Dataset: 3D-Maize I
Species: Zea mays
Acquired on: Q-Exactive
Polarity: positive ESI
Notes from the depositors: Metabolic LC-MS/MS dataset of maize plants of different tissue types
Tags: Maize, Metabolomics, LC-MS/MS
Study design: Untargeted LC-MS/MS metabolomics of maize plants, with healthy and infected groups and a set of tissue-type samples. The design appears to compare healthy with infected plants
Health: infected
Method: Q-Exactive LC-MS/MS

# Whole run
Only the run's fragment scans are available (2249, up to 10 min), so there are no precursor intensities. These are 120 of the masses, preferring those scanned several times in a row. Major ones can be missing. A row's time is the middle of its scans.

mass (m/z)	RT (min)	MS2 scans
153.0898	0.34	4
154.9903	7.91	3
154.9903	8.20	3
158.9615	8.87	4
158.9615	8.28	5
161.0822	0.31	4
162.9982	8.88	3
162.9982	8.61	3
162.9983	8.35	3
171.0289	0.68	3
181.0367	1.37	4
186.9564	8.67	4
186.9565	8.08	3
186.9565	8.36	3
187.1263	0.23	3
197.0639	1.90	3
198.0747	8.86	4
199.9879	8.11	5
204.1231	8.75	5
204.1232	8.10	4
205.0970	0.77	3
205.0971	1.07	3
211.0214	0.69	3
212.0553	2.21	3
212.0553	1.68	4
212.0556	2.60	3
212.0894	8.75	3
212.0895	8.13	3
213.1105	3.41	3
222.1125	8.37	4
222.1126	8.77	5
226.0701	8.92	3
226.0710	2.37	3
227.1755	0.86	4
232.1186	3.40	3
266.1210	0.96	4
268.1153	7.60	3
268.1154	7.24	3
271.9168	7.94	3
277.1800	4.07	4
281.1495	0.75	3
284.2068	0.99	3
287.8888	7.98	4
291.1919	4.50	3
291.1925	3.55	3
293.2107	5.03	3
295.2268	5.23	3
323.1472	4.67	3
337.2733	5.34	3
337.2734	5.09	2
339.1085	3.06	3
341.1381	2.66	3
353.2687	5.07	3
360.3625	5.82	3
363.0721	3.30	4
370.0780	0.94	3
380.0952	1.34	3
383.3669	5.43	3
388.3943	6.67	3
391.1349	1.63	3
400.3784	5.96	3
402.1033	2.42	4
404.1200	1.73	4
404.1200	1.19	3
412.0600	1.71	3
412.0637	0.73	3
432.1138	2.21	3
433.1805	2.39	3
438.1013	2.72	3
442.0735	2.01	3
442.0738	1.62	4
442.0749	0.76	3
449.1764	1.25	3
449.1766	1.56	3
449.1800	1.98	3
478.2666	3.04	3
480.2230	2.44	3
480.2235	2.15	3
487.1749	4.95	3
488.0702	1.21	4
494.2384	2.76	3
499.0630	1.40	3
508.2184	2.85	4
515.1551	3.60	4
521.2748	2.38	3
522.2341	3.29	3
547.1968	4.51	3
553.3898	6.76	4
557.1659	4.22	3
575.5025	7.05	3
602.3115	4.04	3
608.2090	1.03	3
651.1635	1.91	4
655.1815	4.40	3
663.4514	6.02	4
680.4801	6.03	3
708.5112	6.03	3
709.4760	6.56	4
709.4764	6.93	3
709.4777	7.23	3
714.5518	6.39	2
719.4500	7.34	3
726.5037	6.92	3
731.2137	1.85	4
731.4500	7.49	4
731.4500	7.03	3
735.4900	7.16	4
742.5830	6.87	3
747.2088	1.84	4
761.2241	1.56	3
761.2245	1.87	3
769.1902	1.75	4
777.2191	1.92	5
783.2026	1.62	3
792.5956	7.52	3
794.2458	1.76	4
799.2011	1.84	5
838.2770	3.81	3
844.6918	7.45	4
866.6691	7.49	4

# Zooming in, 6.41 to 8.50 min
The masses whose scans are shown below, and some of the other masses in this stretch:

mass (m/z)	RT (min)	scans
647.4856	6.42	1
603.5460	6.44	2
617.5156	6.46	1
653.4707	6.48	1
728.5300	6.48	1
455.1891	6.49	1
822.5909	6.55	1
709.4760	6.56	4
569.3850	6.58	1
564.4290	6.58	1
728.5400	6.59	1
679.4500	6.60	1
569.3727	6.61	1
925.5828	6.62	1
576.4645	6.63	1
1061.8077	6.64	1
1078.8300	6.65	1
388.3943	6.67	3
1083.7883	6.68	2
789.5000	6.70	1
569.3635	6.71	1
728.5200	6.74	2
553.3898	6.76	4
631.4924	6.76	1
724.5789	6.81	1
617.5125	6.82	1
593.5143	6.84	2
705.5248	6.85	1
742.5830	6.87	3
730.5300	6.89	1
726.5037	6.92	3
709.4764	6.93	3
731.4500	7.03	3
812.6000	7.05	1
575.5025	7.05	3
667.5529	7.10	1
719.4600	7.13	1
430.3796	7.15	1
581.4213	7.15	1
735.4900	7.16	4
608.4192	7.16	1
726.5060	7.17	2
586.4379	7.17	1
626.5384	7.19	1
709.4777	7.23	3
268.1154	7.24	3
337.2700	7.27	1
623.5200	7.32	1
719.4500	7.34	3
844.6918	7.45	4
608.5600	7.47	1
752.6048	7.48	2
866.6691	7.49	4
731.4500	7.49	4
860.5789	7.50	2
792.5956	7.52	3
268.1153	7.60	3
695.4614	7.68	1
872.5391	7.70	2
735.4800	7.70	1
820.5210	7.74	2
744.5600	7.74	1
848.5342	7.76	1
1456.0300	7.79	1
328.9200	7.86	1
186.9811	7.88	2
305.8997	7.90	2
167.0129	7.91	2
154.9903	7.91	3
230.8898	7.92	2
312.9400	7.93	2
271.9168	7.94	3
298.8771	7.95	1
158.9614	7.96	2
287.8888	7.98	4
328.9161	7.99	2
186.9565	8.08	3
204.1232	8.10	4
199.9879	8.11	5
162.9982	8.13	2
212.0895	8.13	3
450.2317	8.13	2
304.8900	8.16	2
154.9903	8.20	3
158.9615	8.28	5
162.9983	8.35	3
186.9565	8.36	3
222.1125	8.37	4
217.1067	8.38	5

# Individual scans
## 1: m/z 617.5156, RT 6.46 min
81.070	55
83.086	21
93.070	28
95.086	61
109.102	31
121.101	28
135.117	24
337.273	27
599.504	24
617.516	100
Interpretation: Tentative composition C39H69O5+.
Peaks: 617.516: C39H69O5+ precursor; 599.504: C39H67O4+ (loss of H2O); 337.273: C21H37O3+; 135.117: C10H15+; 121.101: C9H13+; 109.102: C8H13+; 95.086: C7H11+; 93.070: C7H9+; 83.086: C6H11+; 81.070: C6H9+

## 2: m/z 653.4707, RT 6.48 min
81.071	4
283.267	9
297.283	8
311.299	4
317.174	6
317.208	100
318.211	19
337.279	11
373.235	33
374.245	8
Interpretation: Ion C39H66NaO6+, likely [M+Na]+ of C39H66O6; structure open.
Peaks: 373.235: C21H34NaO4+; 317.208: C18H30NaO3+; 317.174: C17H26NaO4+; 81.071: C6H9+

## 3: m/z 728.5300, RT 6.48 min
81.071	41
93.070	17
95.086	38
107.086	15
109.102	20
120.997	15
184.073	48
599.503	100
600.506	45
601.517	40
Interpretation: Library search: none. No formula scored well. Small ions: 109.102 C8H13+, 107.086 C8H11+, 95.086 C7H11+, 93.070 C7H9+, 81.071 C6H9+.

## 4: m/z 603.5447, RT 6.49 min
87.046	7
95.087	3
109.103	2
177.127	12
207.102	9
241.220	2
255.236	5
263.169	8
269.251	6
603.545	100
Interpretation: Composition C36H72N2NaO3+; not identified further. Another ion of the same compound would help confirm this.

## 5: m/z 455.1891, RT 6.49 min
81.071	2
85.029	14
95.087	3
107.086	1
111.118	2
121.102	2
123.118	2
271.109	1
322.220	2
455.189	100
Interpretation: [M+Na]+ of C20H32O10; best candidate, uncertain: 1,4,7,14,17,20-hexaoxacyclohexacosane-8,13,21,26-tetrone, O=C1CCCCC(=O)OCCOCCOC(=O)CCCCC(=O)OCCOCCO1. Another ion of the same compound would help confirm this.
Peaks: 455.189: C20H32NaO10+ precursor; 123.118: C9H15+; 121.102: C9H13+; 107.086: C8H11+; 95.087: C7H11+; 85.029: C4H5O2+; 81.071: C6H9+

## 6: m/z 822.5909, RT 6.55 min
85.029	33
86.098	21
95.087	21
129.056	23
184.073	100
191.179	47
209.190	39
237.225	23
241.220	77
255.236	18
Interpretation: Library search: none. No formula scored well. Small ions: 85.029 C4H5O2+.

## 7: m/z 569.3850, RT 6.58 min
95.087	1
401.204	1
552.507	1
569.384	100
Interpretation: Composition C30H58NaO6S+; not identified further. Another ion of the same compound would help confirm this.

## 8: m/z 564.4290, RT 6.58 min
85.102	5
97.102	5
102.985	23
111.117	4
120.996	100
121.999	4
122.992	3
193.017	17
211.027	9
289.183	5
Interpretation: Ion C30H62NO6S+, likely [M+NH4]+ of C30H58O6S; structure open.
Candidates for C30H58O6S [M+NH4]+, with the chance of each: Propanoic acid, 3,3'-sulfonylbis-, didodecyl ester, CCCCCCCCCCCCOC(=O)CCS(=O)(=O)CCC(=O)OCCCCCCCCCCCC: 0.46; none of these: 0.54
Peaks: 120.996: C3H5O3S+; 102.985: C3H3O2S+; 97.102: C7H13+; 85.102: C6H13+

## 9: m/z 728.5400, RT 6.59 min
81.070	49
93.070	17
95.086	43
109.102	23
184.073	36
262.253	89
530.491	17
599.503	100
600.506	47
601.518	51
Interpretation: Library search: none. No formula scored well. Small ions: 109.102 C8H13+, 95.086 C7H11+, 93.070 C7H9+, 81.070 C6H9+.

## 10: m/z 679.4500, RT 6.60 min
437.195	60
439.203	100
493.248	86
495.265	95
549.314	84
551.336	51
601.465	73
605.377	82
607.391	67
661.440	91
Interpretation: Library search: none. No formula scored well. Mass differences fit H2O to 661.440.

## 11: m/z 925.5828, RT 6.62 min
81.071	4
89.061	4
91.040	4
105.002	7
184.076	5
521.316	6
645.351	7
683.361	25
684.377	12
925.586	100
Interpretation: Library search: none. No formula scored well. Small ions: 91.040 C3H7O3+, 89.061 C4H9O2+. Possible markers: 89.061 (polyethylene glycol unit).

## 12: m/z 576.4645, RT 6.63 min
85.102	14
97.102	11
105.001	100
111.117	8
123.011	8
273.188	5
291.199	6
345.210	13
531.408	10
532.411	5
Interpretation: Ion C32H66NO5S+, likely [M+NH4]+ of C32H62O5S; structure open.
Candidates for C32H62O5S [M+NH4]+, with the chance of each: CCCCCCCCCCCCCCOC(=O)CCS(=O)CCC(=O)OCCCCCCCCCCCC (in silico): 0.19; none of these: 0.81
Peaks: 531.408: C30H59O5S+ (loss of C2H7N); 273.188: C15H29O2S+; 123.011: C3H7O3S+; 111.117: C8H15+; 105.001: C3H5O2S+; 97.102: C7H13+; 85.102: C6H13+

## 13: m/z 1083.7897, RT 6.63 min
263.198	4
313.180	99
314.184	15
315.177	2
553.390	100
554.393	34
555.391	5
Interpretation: Tentative composition C60H116NaO10S2+. Another ion of the same compound would help confirm this. Some main peaks are unassigned, so the spectrum may be mixed.

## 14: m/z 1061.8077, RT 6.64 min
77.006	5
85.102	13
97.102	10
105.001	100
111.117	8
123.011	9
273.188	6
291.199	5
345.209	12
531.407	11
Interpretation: Tentative composition C60H117O10S2+.
Peaks: 345.209: C18H33O4S+; 291.199: C15H31O3S+; 273.188: C15H29O2S+; 123.011: C3H7O3S+; 111.117: C8H15+; 105.001: C3H5O2S+; 97.102: C7H13+; 85.102: C6H13+; 77.006: C2H5OS+

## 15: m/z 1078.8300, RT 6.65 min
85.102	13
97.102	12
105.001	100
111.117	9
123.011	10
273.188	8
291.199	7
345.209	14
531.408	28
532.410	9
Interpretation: Likely CCCCCCCCCCCCOC(=O)CCSCCC(=O)OCCCCCCC(O)CCCCC or a close isomer (C30H58O5S, [2M+NH4]+). Another ion of the same compound would help confirm this.
Peaks: 345.209: C18H33O4S+; 273.188: C15H29O2S+; 123.011: C3H7O3S+; 111.117: C8H15+; 105.001: C3H5O2S+; 97.102: C7H13+; 85.102: C6H13+

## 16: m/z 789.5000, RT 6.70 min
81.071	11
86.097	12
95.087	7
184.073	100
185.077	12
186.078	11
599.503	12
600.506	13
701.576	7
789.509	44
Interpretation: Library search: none. No formula scored well. Small ions: 86.097 C5H12N+, 81.071 C6H9+.

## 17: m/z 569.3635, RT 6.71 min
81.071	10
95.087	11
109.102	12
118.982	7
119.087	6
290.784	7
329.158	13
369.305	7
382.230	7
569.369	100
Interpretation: Tentative composition C30H58KO5S+. Another ion of the same compound would help confirm this.
Peaks: 569.369: C30H58KO5S+ precursor; 119.087: C9H11+; 109.102: C8H13+; 95.087: C7H11+; 81.071: C6H9+

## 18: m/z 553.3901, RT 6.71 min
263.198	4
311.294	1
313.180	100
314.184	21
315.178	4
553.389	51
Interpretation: Ion C30H58NaO5S+, likely [M+Na]+ of C30H58O5S; structure open.
Candidates for C30H58O5S [M+Na]+, with the chance of each: Didodecyl 3,3'-sulphinylbispropionate, CCCCCCCCCCCCOC(=O)CC[S+]([O-])CCC(=O)OCCCCCCCCCCCC: 0.37; none of these: 0.63
Peaks: 553.389: C30H58NaO5S+ precursor; 313.180: C15H30NaO3S+; 263.198: C15H28NaO2+

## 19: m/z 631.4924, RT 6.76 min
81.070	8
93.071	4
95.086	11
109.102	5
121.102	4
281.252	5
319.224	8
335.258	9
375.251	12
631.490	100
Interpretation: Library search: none. No formula scored well. Small ions: 121.102 C9H13+, 95.086 C7H11+, 81.070 C6H9+.

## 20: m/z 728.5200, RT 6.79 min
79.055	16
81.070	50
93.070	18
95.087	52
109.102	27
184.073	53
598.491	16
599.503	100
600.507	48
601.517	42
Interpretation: Tentative composition C40H75NO8P+.
Peaks: 599.503: C39H67O4+; 184.073: C5H15NO4P+; 109.102: C8H13+; 93.070: C7H9+; 81.070: C6H9+; 79.055: C6H7+

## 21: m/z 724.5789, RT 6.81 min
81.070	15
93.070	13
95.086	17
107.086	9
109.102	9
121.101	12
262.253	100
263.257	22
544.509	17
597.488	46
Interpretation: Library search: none. No formula scored well. Small ions: 121.101 C9H13+, 109.102 C8H13+, 107.086 C8H11+, 95.086 C7H11+, 93.070 C7H9+, 81.070 C6H9+.

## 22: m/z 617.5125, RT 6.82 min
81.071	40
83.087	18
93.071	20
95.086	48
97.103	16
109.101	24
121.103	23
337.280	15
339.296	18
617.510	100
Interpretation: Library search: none. No formula scored well. Small ions: 109.101 C8H13+, 95.086 C7H11+, 81.071 C6H9+.

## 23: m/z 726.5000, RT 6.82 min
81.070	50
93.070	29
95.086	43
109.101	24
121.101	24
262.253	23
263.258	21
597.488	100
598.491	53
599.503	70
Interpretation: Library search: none. No formula scored well. Small ions: 121.101 C9H13+, 109.101 C8H13+, 95.086 C7H11+, 93.070 C7H9+, 81.070 C6H9+.

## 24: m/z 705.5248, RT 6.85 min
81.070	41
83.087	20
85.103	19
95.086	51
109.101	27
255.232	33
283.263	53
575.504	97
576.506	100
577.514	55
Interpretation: [M+NH4]+ of C38H71O8P; a weak lead is CCCCCCC=CCC=CCCCCCCCCCC(=O)OC(COC(=O)CCCCCCCCCCCC)COP(=O)(O)OC or something close to it. The selected precursor is its M+1 isotope peak.

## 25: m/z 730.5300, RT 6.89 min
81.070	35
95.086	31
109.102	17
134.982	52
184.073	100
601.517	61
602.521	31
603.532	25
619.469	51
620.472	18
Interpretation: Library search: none. No formula scored well. Small ions: 109.102 C8H13+, 95.086 C7H11+, 81.070 C6H9+.

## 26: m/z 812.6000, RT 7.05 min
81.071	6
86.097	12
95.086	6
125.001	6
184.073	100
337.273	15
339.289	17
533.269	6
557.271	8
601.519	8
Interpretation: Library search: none. No formula scored well. Small ions: 95.086 C7H11+, 86.097 C5H12N+, 81.071 C6H9+.

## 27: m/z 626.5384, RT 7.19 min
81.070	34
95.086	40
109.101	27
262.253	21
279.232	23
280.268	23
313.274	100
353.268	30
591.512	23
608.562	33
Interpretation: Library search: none. No formula scored well. Small ions: 109.101 C8H13+, 95.086 C7H11+, 81.070 C6H9+.

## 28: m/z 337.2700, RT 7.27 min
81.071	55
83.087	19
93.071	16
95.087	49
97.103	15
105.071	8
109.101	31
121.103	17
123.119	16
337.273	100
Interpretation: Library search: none. No formula scored well. Small ions: 109.101 C8H13+, 81.071 C6H9+.

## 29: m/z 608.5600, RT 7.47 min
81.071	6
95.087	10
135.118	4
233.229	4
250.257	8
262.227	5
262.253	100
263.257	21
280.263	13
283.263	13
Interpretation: Tentative composition C38H74NO4+. Another ion of the same compound would help confirm this.
Peaks: 262.253: C18H32N+; 135.118: C10H15+; 81.071: C6H9+

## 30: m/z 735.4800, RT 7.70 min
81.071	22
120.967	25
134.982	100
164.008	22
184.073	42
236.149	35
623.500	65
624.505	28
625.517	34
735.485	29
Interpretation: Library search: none. No formula scored well. Small ions: 81.071 C6H9+.

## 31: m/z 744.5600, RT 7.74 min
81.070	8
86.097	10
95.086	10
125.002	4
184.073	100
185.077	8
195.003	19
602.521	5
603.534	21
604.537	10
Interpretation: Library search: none. No formula scored well. Small ions: 95.086 C7H11+, 86.097 C5H12N+, 81.070 C6H9+.

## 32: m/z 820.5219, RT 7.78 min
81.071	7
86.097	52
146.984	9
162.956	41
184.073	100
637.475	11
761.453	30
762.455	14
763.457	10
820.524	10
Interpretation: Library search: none. No formula scored well. Mass differences fit C3H9N to 761.453. Small ions: 86.097 C5H12N+.

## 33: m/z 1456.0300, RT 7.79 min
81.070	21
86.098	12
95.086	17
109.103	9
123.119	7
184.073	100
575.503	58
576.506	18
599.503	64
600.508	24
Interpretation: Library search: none. No formula scored well. Small ions: 95.086 C7H11+, 81.070 C6H9+.

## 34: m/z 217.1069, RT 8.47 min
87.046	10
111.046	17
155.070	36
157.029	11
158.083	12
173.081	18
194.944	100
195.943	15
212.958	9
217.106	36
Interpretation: Tentative composition C10H17O5+. This spectrum alone may not be enough to confirm it. Some main peaks are unassigned, so the spectrum may be mixed.

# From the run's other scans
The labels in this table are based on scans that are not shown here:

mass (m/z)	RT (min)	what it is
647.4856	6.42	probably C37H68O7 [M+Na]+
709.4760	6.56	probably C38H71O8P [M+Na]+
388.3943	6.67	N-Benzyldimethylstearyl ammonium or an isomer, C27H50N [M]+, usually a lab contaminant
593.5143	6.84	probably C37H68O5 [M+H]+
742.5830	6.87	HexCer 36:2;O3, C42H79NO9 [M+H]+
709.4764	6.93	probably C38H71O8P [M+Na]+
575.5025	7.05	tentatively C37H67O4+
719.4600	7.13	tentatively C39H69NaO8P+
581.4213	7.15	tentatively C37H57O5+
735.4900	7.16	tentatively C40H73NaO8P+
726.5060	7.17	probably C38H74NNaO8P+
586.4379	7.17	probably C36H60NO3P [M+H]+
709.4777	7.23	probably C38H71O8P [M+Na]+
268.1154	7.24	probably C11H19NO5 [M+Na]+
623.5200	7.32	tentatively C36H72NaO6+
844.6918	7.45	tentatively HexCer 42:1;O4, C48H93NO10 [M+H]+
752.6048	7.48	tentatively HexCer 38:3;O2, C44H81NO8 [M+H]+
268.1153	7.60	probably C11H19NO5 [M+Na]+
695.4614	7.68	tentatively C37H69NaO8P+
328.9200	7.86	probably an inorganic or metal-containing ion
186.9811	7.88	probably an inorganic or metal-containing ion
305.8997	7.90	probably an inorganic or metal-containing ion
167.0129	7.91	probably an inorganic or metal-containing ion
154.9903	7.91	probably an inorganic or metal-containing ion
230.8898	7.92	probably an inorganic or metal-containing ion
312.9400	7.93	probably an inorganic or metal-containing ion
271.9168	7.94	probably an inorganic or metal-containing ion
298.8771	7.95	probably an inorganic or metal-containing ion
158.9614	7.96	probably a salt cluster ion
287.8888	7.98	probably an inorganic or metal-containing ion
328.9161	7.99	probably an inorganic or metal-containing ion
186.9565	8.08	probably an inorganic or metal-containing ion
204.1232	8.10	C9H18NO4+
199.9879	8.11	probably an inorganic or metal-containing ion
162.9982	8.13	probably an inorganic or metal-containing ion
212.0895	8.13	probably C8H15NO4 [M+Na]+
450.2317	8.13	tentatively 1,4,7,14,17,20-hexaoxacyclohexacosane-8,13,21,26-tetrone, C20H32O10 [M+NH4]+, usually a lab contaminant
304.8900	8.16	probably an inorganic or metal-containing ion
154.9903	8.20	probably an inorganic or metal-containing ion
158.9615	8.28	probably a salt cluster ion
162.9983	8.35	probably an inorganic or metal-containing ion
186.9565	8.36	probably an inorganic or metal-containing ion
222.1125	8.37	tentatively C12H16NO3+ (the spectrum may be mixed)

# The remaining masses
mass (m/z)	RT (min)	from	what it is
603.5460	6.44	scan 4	probably C36H72N2NaO3+
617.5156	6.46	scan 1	tentatively C39H69O5+
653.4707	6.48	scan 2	probably C39H66O6 [M+Na]+
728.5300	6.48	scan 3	unlabelled
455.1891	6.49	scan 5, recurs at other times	tentatively 1,4,7,14,17,20-hexaoxacyclohexacosane-8,13,21,26-tetrone, C20H32O10 [M+Na]+, usually a lab contaminant (perhaps background, or a peak's tail)
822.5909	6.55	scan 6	unlabelled
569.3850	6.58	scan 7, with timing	probably [M+Na]+ of the molecule that gives 564.4290 (C30H58O6S)
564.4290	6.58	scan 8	probably C30H58O6S [M+NH4]+
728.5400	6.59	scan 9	unlabelled
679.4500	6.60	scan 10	unlabelled
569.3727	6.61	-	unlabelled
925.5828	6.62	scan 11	unlabelled
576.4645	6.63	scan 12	probably C32H62O5S [M+NH4]+
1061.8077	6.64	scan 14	tentatively C60H117O10S2+
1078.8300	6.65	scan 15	likely CCCCCCCCCCCCOC(=O)CCSCCC(=O)OCCCCCCC(O)CCCCC or an isomer, C30H58O5S [2M+NH4]+, usually a lab contaminant
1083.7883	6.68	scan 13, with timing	probably [2M+Na]+ of the molecule that gives 1078.8300 (likely CCCCCCCCCCCCOC(=O)CCSCCC(=O)OCCCCCCC(O)CCCCC or an isomer), usually a lab contaminant
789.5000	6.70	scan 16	unlabelled
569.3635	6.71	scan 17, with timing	probably [M+K]+ of the molecule that gives 553.3898 (C30H58O5S)
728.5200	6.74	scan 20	tentatively C40H75NO8P+
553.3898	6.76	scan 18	probably C30H58O5S [M+Na]+
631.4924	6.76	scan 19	unlabelled
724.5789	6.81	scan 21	unlabelled
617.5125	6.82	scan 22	unlabelled
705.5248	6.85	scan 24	perhaps an isotope peak of C38H75NO8P+
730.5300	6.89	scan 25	unlabelled
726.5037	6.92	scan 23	unlabelled
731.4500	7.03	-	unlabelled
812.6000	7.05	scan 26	unlabelled
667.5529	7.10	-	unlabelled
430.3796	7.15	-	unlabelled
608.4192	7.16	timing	probably [M+Na]+ of the molecule that gives 586.4379 (C36H60NO3P)
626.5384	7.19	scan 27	unlabelled
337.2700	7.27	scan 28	unlabelled
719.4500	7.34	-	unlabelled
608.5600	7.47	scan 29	tentatively C38H74NO4+
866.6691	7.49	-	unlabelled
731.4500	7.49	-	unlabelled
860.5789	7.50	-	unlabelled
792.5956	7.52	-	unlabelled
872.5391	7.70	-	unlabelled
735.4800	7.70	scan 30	unlabelled
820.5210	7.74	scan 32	unlabelled
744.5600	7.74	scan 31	unlabelled
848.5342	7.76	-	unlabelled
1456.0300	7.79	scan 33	unlabelled
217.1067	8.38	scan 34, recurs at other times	tentatively C10H17O5+ (the spectrum may be mixed) (perhaps background, or a peak's tail)

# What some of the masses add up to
- At 6.58 min, 2 masses probably come from one molecule, C30H58O6S: 564.4290 [M+NH4]+ and 569.3850 [M+Na]+.
- At 6.65 min, 2 masses probably come from one molecule, likely CCCCCCCCCCCCOC(=O)CCSCCC(=O)OCCCCCCC(O)CCCCC or an isomer (C30H58O5S), usually a lab contaminant: 1078.8300 [2M+NH4]+ and 1083.7883 [2M+Na]+.
- At 6.76 min, 2 masses probably come from one molecule, C30H58O5S: 553.3898 [M+Na]+ and 569.3635 [M+K]+.
- At 7.17 min, 2 masses probably come from one molecule, C36H60NO3P: 586.4379 [M+H]+ and 608.4192 [M+Na]+.